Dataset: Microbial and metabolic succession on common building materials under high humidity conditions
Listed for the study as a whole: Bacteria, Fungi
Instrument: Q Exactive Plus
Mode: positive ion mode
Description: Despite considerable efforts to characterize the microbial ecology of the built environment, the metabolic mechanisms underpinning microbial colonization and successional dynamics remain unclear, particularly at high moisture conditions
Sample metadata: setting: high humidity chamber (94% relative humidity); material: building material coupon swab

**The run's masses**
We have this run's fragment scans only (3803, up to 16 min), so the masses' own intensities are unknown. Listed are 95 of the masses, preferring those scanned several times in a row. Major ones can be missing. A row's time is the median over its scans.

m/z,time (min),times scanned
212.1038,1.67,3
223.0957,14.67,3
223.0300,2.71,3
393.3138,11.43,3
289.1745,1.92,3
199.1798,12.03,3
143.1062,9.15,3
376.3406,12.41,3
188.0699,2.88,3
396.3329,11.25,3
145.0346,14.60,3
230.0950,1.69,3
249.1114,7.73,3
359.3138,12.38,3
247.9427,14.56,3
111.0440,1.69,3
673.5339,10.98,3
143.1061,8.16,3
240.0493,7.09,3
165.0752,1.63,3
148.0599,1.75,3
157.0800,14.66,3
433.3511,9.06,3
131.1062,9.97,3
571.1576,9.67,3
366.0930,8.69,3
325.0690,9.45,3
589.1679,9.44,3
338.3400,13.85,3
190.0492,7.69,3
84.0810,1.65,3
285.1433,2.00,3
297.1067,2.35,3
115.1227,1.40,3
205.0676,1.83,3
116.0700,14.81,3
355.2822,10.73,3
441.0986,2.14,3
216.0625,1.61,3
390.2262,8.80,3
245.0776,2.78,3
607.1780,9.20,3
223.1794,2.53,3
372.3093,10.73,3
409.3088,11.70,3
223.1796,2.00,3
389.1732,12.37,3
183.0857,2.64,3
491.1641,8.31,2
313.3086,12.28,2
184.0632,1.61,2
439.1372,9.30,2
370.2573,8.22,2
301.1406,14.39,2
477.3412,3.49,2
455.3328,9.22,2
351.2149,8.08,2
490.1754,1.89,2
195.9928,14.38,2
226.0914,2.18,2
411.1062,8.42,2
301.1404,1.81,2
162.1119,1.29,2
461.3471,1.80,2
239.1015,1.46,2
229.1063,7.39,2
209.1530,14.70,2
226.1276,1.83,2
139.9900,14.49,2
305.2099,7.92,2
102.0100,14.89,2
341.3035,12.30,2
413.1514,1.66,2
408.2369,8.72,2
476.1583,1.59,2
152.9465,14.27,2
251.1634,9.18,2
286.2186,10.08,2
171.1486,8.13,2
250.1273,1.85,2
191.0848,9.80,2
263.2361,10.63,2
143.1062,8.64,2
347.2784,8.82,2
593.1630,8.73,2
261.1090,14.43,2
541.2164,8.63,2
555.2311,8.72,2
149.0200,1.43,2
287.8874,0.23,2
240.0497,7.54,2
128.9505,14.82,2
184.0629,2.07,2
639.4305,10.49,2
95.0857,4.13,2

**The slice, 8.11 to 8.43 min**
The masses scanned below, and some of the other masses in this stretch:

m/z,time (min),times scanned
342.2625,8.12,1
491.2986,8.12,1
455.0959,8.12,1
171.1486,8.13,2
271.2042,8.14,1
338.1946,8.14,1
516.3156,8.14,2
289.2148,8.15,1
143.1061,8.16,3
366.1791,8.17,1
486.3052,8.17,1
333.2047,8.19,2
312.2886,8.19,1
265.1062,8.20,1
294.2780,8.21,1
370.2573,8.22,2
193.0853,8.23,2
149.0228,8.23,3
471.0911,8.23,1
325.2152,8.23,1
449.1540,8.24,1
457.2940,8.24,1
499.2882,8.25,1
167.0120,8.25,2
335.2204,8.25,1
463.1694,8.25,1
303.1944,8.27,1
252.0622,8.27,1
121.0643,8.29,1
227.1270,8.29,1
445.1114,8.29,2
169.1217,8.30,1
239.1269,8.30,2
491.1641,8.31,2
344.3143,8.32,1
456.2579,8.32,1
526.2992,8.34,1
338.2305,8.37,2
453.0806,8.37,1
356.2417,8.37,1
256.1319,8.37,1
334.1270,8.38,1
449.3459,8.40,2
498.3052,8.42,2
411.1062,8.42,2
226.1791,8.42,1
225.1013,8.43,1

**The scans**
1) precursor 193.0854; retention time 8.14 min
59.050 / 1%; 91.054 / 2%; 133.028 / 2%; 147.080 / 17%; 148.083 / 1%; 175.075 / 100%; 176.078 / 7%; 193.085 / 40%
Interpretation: Ion C11H13O3+, likely [M+H]+ of C11H12O3; structure open.
Annotated peaks: m/z 147.080 C10H11O+ loss of CH2O2; m/z 175.075 C11H11O2+ loss of H2O; m/z 193.085 precursor
Ranked candidates for C11H12O3 [M+H]+: 13% 5-Methylmellein, Cc1ccc(O)c2c1CC(C)OC2=O; 13% 8-methoxy-3-methyl-3,4-dihydro-1H-2-benzopyran-1-one, COc1cccc2c1C(=O)OC(C)C2; 5% 8-hydroxy-3,7-dimethyl-3,4-dihydroisochromen-1-one, Cc1ccc2c(c1O)C(=O)OC(C)C2; 5% 8-hydroxy-3,6-dimethyl-3,4-dihydroisochromen-1-one, Cc1cc(O)c2c(c1)CC(C)OC2=O; 64% not listed

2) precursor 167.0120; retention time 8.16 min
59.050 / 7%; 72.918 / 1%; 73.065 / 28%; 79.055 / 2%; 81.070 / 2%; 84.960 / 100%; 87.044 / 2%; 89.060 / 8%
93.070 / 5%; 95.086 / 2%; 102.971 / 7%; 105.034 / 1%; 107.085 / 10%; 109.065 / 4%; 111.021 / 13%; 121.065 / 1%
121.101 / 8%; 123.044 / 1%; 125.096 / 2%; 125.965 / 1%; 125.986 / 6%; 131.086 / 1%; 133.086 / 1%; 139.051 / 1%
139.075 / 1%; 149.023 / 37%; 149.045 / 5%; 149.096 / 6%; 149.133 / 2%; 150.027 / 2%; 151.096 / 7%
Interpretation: Reads as inorganic or metal-containing ion. A better scan would help confirm this.

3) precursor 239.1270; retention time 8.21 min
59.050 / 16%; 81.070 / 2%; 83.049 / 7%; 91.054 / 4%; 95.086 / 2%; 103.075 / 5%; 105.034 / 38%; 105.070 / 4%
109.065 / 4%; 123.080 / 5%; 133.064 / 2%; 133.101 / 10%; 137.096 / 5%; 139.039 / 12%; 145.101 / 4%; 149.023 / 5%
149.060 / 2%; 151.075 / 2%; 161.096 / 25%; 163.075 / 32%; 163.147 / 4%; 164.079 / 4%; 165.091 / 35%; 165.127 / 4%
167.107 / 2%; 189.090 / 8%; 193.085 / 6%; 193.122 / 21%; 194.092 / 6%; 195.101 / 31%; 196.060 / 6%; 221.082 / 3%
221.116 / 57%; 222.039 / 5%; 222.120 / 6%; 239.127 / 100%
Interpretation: Ion C13H19O4+, likely [M+H]+ of C13H18O4; structure open.
Annotated peaks: m/z 59.050 C3H7O+; m/z 81.070 C6H9+; m/z 83.049 C5H7O+; m/z 91.054 C7H7+; m/z 95.086 C7H11+; m/z 103.075 C5H11O2+; m/z 105.034 C7H5O+; m/z 105.070 C8H9+; m/z 109.065 C7H9O+; m/z 123.080 C8H11O+; m/z 133.064 C9H9O+; m/z 133.101 C10H13+; m/z 137.096 C9H13O+; m/z 139.039 C7H7O3+; m/z 145.101 C11H13+ loss of C2H6O4; m/z 151.075 C9H11O2+ loss of C4H8O2; m/z 161.096 C11H13O+ loss of C2H6O3; m/z 163.075 C10H11O2+ loss of C3H8O2; m/z 165.091 C10H13O2+ loss of C3H6O2; m/z 165.127 C11H17O+ loss of C2H2O3; m/z 189.090 C12H13O2+; m/z 193.085 C11H13O3+ loss of C2H6O; m/z 193.122 C12H17O2+ loss of CH2O2; m/z 195.101 C11H15O3+ loss of C2H4O; m/z 221.116 C13H17O3+ loss of H2O; m/z 239.127 precursor
Ranked candidates for C13H18O4 [M+H]+: 11% 9-Hydroxylarone, CCC(O)C=C(C)c1cc(OC)c(C)c(=O)o1; 5% Marinopyrone A, COc1c(C)c(C=CC(C)CO)oc(=O)c1C; 4% COc1cc(C=CC(C)C(C)O)oc(=O)c1C (in silico); 3% COc1cc(=O)oc(C=CC(C)C(C)O)c1C (in silico); 3% COc1cc(C(C)=CCC(C)O)oc(=O)c1C (in silico); 74% not listed

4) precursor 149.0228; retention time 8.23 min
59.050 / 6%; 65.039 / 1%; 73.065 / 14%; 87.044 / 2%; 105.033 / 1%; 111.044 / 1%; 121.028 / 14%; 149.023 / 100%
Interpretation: Composition C8H5O3+; not identified further.

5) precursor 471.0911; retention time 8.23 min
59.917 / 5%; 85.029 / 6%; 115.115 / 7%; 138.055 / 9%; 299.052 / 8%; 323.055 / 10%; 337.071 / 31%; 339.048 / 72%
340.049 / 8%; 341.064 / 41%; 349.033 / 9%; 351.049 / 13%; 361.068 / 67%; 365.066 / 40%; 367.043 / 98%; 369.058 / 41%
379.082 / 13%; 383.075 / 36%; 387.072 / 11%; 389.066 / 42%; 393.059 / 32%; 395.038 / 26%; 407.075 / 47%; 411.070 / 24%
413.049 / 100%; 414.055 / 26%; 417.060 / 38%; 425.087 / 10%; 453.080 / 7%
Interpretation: Ion C23H19O11+, likely [M+H]+ of C23H18O11; structure open.
Annotated peaks: m/z 85.029 C4H5O2+; m/z 323.055 C18H11O6+; m/z 337.071 C19H13O6+; m/z 339.048 C18H11O7+; m/z 341.064 C18H13O7+; m/z 351.049 C19H11O7+; m/z 365.066 C20H13O7+; m/z 367.043 C19H11O8+; m/z 379.082 C21H15O7+ loss of C2H4O4; m/z 383.075 C20H15O8+ loss of C3H4O3; m/z 387.072 C19H15O9+ loss of C4H4O2; m/z 389.066 C22H13O7+; m/z 393.059 C21H13O8+ loss of C2H6O3; m/z 395.038 C20H11O9+ loss of C3H8O2; m/z 407.075 C22H15O8+ loss of CH2O2 + H2O; m/z 411.070 C21H15O9+ loss of C2H4O2; m/z 413.049 C20H13O10+ loss of C3H6O; m/z 417.060 C23H13O8+ loss of 3 H2O; m/z 425.087 C22H17O9+ loss of CH2O2; m/z 453.080 C23H17O10+ loss of H2O

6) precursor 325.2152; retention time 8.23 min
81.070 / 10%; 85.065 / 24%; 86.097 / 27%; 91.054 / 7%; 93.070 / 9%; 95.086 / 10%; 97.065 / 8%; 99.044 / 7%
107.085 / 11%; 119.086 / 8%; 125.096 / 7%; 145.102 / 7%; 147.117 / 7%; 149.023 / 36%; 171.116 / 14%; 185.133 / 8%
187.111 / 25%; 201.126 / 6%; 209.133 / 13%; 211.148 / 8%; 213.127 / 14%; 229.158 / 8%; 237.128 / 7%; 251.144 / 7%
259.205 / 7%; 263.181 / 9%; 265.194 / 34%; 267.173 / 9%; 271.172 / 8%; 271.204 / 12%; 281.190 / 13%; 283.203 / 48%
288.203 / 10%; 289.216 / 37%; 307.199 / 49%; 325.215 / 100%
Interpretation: Precursor loses C2H4O2 to 265.194. Small ions: 171.116 C13H15+, 147.117 C11H15+, 145.102 C11H13+, 119.086 C9H11+, 107.085 C8H11+, 95.086 C7H11+, 93.070 C7H9+, 91.054 C7H7+, 86.097 C5H12N+, 85.065 C5H9O+, 81.070 C6H9+. Possible markers: 91.054 (benzyl or tropylium), 86.097 (leucine or isoleucine immonium).

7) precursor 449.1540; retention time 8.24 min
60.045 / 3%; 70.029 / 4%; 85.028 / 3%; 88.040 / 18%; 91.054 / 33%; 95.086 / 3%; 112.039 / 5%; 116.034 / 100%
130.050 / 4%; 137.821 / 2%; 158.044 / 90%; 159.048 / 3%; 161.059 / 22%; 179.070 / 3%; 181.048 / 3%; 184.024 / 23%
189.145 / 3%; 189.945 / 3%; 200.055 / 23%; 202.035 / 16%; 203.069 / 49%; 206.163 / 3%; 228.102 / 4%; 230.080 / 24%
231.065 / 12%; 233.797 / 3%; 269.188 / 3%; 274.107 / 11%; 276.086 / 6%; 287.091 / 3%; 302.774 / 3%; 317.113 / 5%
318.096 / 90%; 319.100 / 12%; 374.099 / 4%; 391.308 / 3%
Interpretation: Tentative formulas, best first: C21H25N2O9+, score 0.29. Small ions: 116.034 C4H6NO3+, 91.054 C7H7+, 88.040 C3H6NO2+. Possible markers: 91.054 (benzyl or tropylium).

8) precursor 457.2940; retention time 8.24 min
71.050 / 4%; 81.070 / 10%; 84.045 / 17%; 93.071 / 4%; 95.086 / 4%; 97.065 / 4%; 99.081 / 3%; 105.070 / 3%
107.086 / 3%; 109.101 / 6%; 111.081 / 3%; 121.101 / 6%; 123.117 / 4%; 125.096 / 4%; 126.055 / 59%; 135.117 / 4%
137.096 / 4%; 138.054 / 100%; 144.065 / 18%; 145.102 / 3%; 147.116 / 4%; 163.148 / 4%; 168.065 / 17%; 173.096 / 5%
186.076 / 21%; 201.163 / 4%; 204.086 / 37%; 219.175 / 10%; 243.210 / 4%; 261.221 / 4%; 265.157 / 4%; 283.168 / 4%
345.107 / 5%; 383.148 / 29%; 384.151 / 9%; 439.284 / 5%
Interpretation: Small ions: 144.065 C6H10NO3+, 121.101 C9H13+, 109.101 C8H13+, 84.045 C4H6NO+, 81.070 C6H9+. Possible markers: 84.045 (glutamate or glutamine fragment).

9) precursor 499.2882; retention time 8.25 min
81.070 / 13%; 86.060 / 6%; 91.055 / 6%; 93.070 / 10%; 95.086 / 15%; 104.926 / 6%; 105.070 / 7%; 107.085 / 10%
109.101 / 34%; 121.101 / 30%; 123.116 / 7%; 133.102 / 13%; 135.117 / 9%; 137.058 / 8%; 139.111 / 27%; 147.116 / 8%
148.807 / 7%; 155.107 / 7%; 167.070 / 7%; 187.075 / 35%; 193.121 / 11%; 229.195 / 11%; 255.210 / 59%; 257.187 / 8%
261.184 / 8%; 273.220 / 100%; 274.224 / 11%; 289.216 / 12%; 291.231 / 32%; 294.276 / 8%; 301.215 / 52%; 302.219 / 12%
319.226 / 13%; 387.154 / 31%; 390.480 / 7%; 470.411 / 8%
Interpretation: Ion C26H43O9+, likely [M+H]+ of C26H42O9; structure open.
Annotated peaks: m/z 81.070 C6H9+; m/z 91.055 C7H7+; m/z 93.070 C7H9+; m/z 95.086 C7H11+; m/z 105.070 C8H9+; m/z 107.085 C8H11+; m/z 109.101 C8H13+; m/z 121.101 C9H13+; m/z 123.116 C9H15+; m/z 133.102 C10H13+; m/z 135.117 C10H15+; m/z 139.111 C9H15O+; m/z 147.116 C11H15+; m/z 155.107 C9H15O2+; m/z 167.070 C9H11O3+; m/z 187.075 C12H11O2+; m/z 229.195 C17H25+; m/z 255.210 C19H27+; m/z 261.184 C17H25O2+; m/z 273.220 C19H29O+; m/z 289.216 C19H29O2+; m/z 291.231 C19H31O2+; m/z 301.215 C20H29O2+; m/z 319.226 C20H31O3+
Ranked candidates for C26H42O9 [M+H]+: 28% CC1(C(=O)OC2OC(CO)C(O)C(O)C2O)CCCC2(C)C3CCC4CC3(CCC12)CC4(O)CO; 3% CC1(C(O)CO)CC=C2C(CCC3C(C)(C(=O)OC4OC(CO)C(O)C(O)C4O)CCCC23C)C1; 69% not listed

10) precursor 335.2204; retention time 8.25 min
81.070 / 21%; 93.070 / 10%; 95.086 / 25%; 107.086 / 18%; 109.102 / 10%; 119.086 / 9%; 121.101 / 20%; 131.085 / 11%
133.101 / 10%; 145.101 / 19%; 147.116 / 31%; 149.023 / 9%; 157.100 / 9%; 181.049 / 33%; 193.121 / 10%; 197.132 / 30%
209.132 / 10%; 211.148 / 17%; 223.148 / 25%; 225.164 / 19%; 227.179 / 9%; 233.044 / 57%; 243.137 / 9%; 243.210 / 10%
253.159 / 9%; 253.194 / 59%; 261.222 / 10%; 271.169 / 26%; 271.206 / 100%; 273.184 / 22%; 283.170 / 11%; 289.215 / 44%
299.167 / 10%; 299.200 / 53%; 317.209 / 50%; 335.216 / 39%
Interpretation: Composition C20H31O4+; not identified further.
Annotated peaks: m/z 81.070 C6H9+; m/z 93.070 C7H9+; m/z 95.086 C7H11+; m/z 107.086 C8H11+; m/z 109.102 C8H13+; m/z 119.086 C9H11+; m/z 121.101 C9H13+; m/z 131.085 C10H11+; m/z 133.101 C10H13+; m/z 145.101 C11H13+; m/z 147.116 C11H15+; m/z 149.023 C8H5O3+; m/z 157.100 C12H13+; m/z 181.049 C9H9O4+; m/z 193.121 C12H17O2+; m/z 223.148 C17H19+; m/z 225.164 C17H21+; m/z 227.179 C17H23+; m/z 243.210 C18H27+ loss of C2H4O4; m/z 253.159 C18H21O+; m/z 253.194 C19H25+; m/z 261.222 C18H29O+ loss of C2H2O3; m/z 271.169 C18H23O2+; m/z 271.206 C19H27O+ loss of CH2O2 + H2O; m/z 273.184 C18H25O2+ loss of C2H6O2; m/z 283.170 C19H23O2+; m/z 289.215 C19H29O2+ loss of CH2O2; m/z 299.200 C20H27O2+ loss of 2 H2O; m/z 317.209 C20H29O3+ loss of H2O

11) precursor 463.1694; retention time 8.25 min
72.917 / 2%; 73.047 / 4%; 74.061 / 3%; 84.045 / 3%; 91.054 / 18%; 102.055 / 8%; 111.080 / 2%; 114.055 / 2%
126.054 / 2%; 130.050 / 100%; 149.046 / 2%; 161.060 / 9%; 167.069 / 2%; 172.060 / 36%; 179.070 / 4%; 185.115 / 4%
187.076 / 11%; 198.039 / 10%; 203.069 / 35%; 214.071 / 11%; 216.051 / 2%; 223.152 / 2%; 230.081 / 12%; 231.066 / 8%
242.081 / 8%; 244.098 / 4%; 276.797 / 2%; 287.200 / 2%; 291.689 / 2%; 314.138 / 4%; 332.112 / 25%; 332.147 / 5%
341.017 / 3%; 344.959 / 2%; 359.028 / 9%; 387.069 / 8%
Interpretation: Tentative formulas, best first: C22H27N2O9+, score 0.14. Small ions: 130.050 C5H8NO3+, 102.055 C4H8NO2+, 91.054 C7H7+. Possible markers: 91.054 (benzyl or tropylium).

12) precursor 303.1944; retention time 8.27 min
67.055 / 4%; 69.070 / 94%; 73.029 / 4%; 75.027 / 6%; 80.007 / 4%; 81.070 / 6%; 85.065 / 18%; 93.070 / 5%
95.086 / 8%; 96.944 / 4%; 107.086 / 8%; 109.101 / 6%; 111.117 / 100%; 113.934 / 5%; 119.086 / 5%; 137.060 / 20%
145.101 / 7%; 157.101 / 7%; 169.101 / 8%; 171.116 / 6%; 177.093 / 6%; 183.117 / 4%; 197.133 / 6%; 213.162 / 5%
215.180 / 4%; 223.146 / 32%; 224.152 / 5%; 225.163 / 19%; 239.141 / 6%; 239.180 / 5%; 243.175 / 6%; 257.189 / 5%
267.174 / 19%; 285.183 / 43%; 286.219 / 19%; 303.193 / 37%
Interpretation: Composition C19H27O3+; not identified further.
Annotated peaks: m/z 67.055 C5H7+; m/z 69.070 C5H9+; m/z 73.029 C3H5O2+; m/z 81.070 C6H9+; m/z 85.065 C5H9O+; m/z 93.070 C7H9+; m/z 95.086 C7H11+; m/z 107.086 C8H11+; m/z 109.101 C8H13+; m/z 111.117 C8H15+; m/z 119.086 C9H11+; m/z 137.060 C8H9O2+; m/z 145.101 C11H13+; m/z 157.101 C12H13+; m/z 169.101 C13H13+; m/z 171.116 C13H15+; m/z 183.117 C14H15+; m/z 197.133 C15H17+; m/z 215.180 C16H23+ loss of C3H4O3; m/z 225.163 C17H21+ loss of C2H6O3; m/z 239.180 C18H23+ loss of CH2O2 + H2O; m/z 243.175 C17H23O+ loss of C2H4O2; m/z 257.189 C18H25O+ loss of CH2O2; m/z 267.174 C19H23O+ loss of 2 H2O; m/z 285.183 C19H25O2+ loss of H2O; m/z 303.193 precursor

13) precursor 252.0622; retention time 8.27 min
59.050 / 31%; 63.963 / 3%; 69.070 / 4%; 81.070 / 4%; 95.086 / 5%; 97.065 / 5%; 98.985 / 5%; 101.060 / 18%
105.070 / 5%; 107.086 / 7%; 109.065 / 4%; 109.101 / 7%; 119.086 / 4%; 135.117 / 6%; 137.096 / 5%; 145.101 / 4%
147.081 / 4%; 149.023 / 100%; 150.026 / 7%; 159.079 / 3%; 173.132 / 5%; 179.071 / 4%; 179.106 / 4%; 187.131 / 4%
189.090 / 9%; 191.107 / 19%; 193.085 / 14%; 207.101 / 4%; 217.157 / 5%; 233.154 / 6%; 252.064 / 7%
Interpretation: Ion formula probably C10H15KNO4+.
Annotated peaks: m/z 59.050 C3H7O+; m/z 95.086 C7H11+; m/z 97.065 C6H9O+; m/z 98.985 C2H4KO2+; m/z 101.060 C5H9O2+; m/z 105.070 C8H9+; m/z 107.086 C8H11+; m/z 109.101 C8H13+; m/z 137.096 C9H13O+; m/z 149.023 C8H5O3+; m/z 252.064 precursor

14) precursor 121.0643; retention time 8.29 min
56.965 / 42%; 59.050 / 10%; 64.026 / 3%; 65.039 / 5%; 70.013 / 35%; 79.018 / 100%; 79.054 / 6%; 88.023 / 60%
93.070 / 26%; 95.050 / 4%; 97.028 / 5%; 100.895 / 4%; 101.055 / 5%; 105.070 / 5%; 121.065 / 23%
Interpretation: Composition C8H9O+; not identified further.

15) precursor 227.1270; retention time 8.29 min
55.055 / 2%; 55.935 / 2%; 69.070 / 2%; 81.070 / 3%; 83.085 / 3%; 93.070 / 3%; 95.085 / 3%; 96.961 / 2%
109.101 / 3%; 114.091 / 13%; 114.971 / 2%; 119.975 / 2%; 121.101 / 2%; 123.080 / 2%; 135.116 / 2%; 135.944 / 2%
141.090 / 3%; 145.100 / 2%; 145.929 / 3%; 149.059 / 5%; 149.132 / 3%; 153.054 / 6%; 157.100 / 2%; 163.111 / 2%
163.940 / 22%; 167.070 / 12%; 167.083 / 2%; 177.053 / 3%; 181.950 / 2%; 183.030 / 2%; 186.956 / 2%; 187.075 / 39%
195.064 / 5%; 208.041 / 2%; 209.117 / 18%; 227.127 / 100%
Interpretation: Ion formula probably C12H19O4+.

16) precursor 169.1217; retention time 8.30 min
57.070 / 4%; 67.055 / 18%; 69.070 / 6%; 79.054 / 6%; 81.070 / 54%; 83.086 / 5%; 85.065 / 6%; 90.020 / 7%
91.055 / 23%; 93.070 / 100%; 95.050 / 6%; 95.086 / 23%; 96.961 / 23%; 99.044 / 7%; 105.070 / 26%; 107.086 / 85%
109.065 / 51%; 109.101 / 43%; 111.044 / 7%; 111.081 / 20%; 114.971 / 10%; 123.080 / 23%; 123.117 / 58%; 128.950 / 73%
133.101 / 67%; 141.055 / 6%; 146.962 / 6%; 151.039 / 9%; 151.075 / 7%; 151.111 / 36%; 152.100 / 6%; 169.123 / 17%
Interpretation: Ion C10H17O2+, likely [M+H]+ of C10H16O2; structure open.
Annotated peaks: m/z 57.070 C4H9+; m/z 67.055 C5H7+; m/z 69.070 C5H9+; m/z 79.054 C6H7+ loss of C4H10O2; m/z 81.070 C6H9+ loss of C4H8O2; m/z 83.086 C6H11+ loss of C4H6O2; m/z 85.065 C5H9O+ loss of C5H8O; m/z 91.055 C7H7+; m/z 93.070 C7H9+ loss of C3H8O2; m/z 95.050 C6H7O+ loss of C4H10O; m/z 95.086 C7H11+ loss of C3H6O2; m/z 99.044 C5H7O2+ loss of C5H10; m/z 105.070 C8H9+; m/z 107.086 C8H11+ loss of C2H6O2; m/z 109.065 C7H9O+ loss of C3H8O; m/z 109.101 C8H13+ loss of C2H4O2; m/z 111.044 C6H7O2+ loss of C4H10; m/z 111.081 C7H11O+ loss of C3H6O; m/z 123.080 C8H11O+ loss of C2H6O; m/z 123.117 C9H15+ loss of CH2O2; m/z 133.101 C10H13+ loss of 2 H2O; m/z 151.111 C10H15O+ loss of H2O; m/z 169.123 precursor

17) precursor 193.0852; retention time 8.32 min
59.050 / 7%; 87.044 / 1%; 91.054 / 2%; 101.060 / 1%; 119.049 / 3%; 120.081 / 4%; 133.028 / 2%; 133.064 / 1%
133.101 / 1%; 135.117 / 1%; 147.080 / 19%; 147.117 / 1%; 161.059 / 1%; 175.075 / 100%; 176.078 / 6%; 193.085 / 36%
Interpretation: Ion C11H13O3+, likely [M+H]+ of C11H12O3; structure open.
Annotated peaks: m/z 59.050 C3H7O+; m/z 147.080 C10H11O+ loss of CH2O2; m/z 175.075 C11H11O2+ loss of H2O; m/z 193.085 precursor

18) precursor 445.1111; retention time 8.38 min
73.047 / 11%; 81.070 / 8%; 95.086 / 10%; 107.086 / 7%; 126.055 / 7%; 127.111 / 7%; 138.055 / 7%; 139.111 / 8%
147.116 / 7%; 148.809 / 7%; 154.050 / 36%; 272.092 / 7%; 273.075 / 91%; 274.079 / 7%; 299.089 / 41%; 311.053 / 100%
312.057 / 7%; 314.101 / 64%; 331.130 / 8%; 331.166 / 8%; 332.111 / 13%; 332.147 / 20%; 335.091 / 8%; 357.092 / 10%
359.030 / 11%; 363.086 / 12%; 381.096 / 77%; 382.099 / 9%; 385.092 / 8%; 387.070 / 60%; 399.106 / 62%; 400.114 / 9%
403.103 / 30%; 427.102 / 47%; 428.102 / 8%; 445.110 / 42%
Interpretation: Ion C22H21O10+, likely [M+H]+ of C22H20O10; structure open.
Annotated peaks: m/z 81.070 C6H9+; m/z 95.086 C7H11+; m/z 107.086 C8H11+; m/z 147.116 C11H15+; m/z 273.075 C15H13O5+; m/z 311.053 C17H11O6+; m/z 335.091 C20H15O5+; m/z 363.086 C21H15O6+; m/z 381.096 C21H17O7+ loss of CH2O2 + H2O; m/z 385.092 C20H17O8+ loss of C2H4O2; m/z 387.070 C19H15O9+ loss of C3H6O; m/z 399.106 C21H19O8+ loss of CH2O2; m/z 403.103 C20H19O9+ loss of C2H2O; m/z 427.102 C22H19O9+ loss of H2O; m/z 445.110 precursor

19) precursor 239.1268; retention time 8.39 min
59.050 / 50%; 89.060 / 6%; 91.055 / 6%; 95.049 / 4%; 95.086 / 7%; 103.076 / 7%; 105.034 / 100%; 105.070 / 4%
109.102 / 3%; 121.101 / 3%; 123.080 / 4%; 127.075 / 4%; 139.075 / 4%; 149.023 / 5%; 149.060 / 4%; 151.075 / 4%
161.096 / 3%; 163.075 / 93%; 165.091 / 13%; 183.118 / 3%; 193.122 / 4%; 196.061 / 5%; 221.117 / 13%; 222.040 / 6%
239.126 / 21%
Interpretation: Ion C13H19O4+, likely [M+H]+ of C13H18O4; structure open.
Annotated peaks: m/z 59.050 C3H7O+; m/z 89.060 C4H9O2+; m/z 91.055 C7H7+; m/z 95.086 C7H11+; m/z 103.076 C5H11O2+; m/z 105.034 C7H5O+; m/z 163.075 C10H11O2+ loss of C3H8O2; m/z 165.091 C10H13O2+ loss of C3H6O2; m/z 193.122 C12H17O2+ loss of CH2O2; m/z 221.117 C13H17O3+ loss of H2O; m/z 239.126 precursor
Ranked candidates for C13H18O4 [M+H]+: 14% 2-[2-(2-methoxyethoxy)ethoxy]-1-phenylethanone, COCCOCCOCC(=O)c1ccccc1; 9% 1-(2-hydroxypropoxy)propan-2-yl benzoate, CC(O)COCC(C)OC(=O)c1ccccc1; 77% not listed

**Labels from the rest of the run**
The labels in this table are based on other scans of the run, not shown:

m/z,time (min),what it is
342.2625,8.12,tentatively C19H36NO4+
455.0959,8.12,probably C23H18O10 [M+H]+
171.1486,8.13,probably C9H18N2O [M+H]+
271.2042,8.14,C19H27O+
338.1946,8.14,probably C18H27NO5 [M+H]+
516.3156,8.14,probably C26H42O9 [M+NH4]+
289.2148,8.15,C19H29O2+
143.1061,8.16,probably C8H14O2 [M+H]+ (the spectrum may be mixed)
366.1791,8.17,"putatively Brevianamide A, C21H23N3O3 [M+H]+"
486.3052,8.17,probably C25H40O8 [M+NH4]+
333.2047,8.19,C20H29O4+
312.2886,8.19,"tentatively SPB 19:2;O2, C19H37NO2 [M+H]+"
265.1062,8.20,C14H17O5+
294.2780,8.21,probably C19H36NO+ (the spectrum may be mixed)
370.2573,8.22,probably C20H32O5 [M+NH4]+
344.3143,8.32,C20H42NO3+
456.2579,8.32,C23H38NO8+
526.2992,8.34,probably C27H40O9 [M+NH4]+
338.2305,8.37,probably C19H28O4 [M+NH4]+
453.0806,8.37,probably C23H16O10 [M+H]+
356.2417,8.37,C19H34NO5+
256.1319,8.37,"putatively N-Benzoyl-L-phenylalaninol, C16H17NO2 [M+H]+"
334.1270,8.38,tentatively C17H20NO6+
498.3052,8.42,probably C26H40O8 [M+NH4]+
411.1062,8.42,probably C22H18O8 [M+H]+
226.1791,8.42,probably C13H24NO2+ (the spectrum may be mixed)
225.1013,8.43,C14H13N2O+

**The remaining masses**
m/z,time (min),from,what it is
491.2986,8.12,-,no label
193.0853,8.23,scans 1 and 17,probably C11H12O3 [M+H]+
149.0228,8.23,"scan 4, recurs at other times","probably C8H5O3+ (perhaps background, or a peak's tail)"
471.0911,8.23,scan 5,probably C23H18O11 [M+H]+
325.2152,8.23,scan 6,no label
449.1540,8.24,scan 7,no label
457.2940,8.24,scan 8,no label
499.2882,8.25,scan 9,probably C26H42O9 [M+H]+
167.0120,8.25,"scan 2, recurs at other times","probably an inorganic or metal-containing ion (perhaps background, or a peak's tail)"
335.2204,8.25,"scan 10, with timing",probably [M+H-H2O]+ of the molecule that gives 370.2573 (C20H32O5)
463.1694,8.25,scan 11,no label
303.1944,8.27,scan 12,C19H27O3+
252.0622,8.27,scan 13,tentatively C10H15KNO4+
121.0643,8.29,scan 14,probably C8H9O+
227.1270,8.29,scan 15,tentatively C12H19O4+
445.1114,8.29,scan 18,probably C22H20O10 [M+H]+
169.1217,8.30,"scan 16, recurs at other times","probably C10H16O2 [M+H]+ (perhaps background, or a peak's tail)"
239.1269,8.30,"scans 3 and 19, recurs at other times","probably C13H18O4 [M+H]+ (perhaps background, or a peak's tail)"
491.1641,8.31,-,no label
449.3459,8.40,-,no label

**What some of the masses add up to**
- At 8.22 min, 2 masses probably come from one molecule, C20H32O5: 370.2573 [M+NH4]+ and 335.2204 [M+H-H2O]+.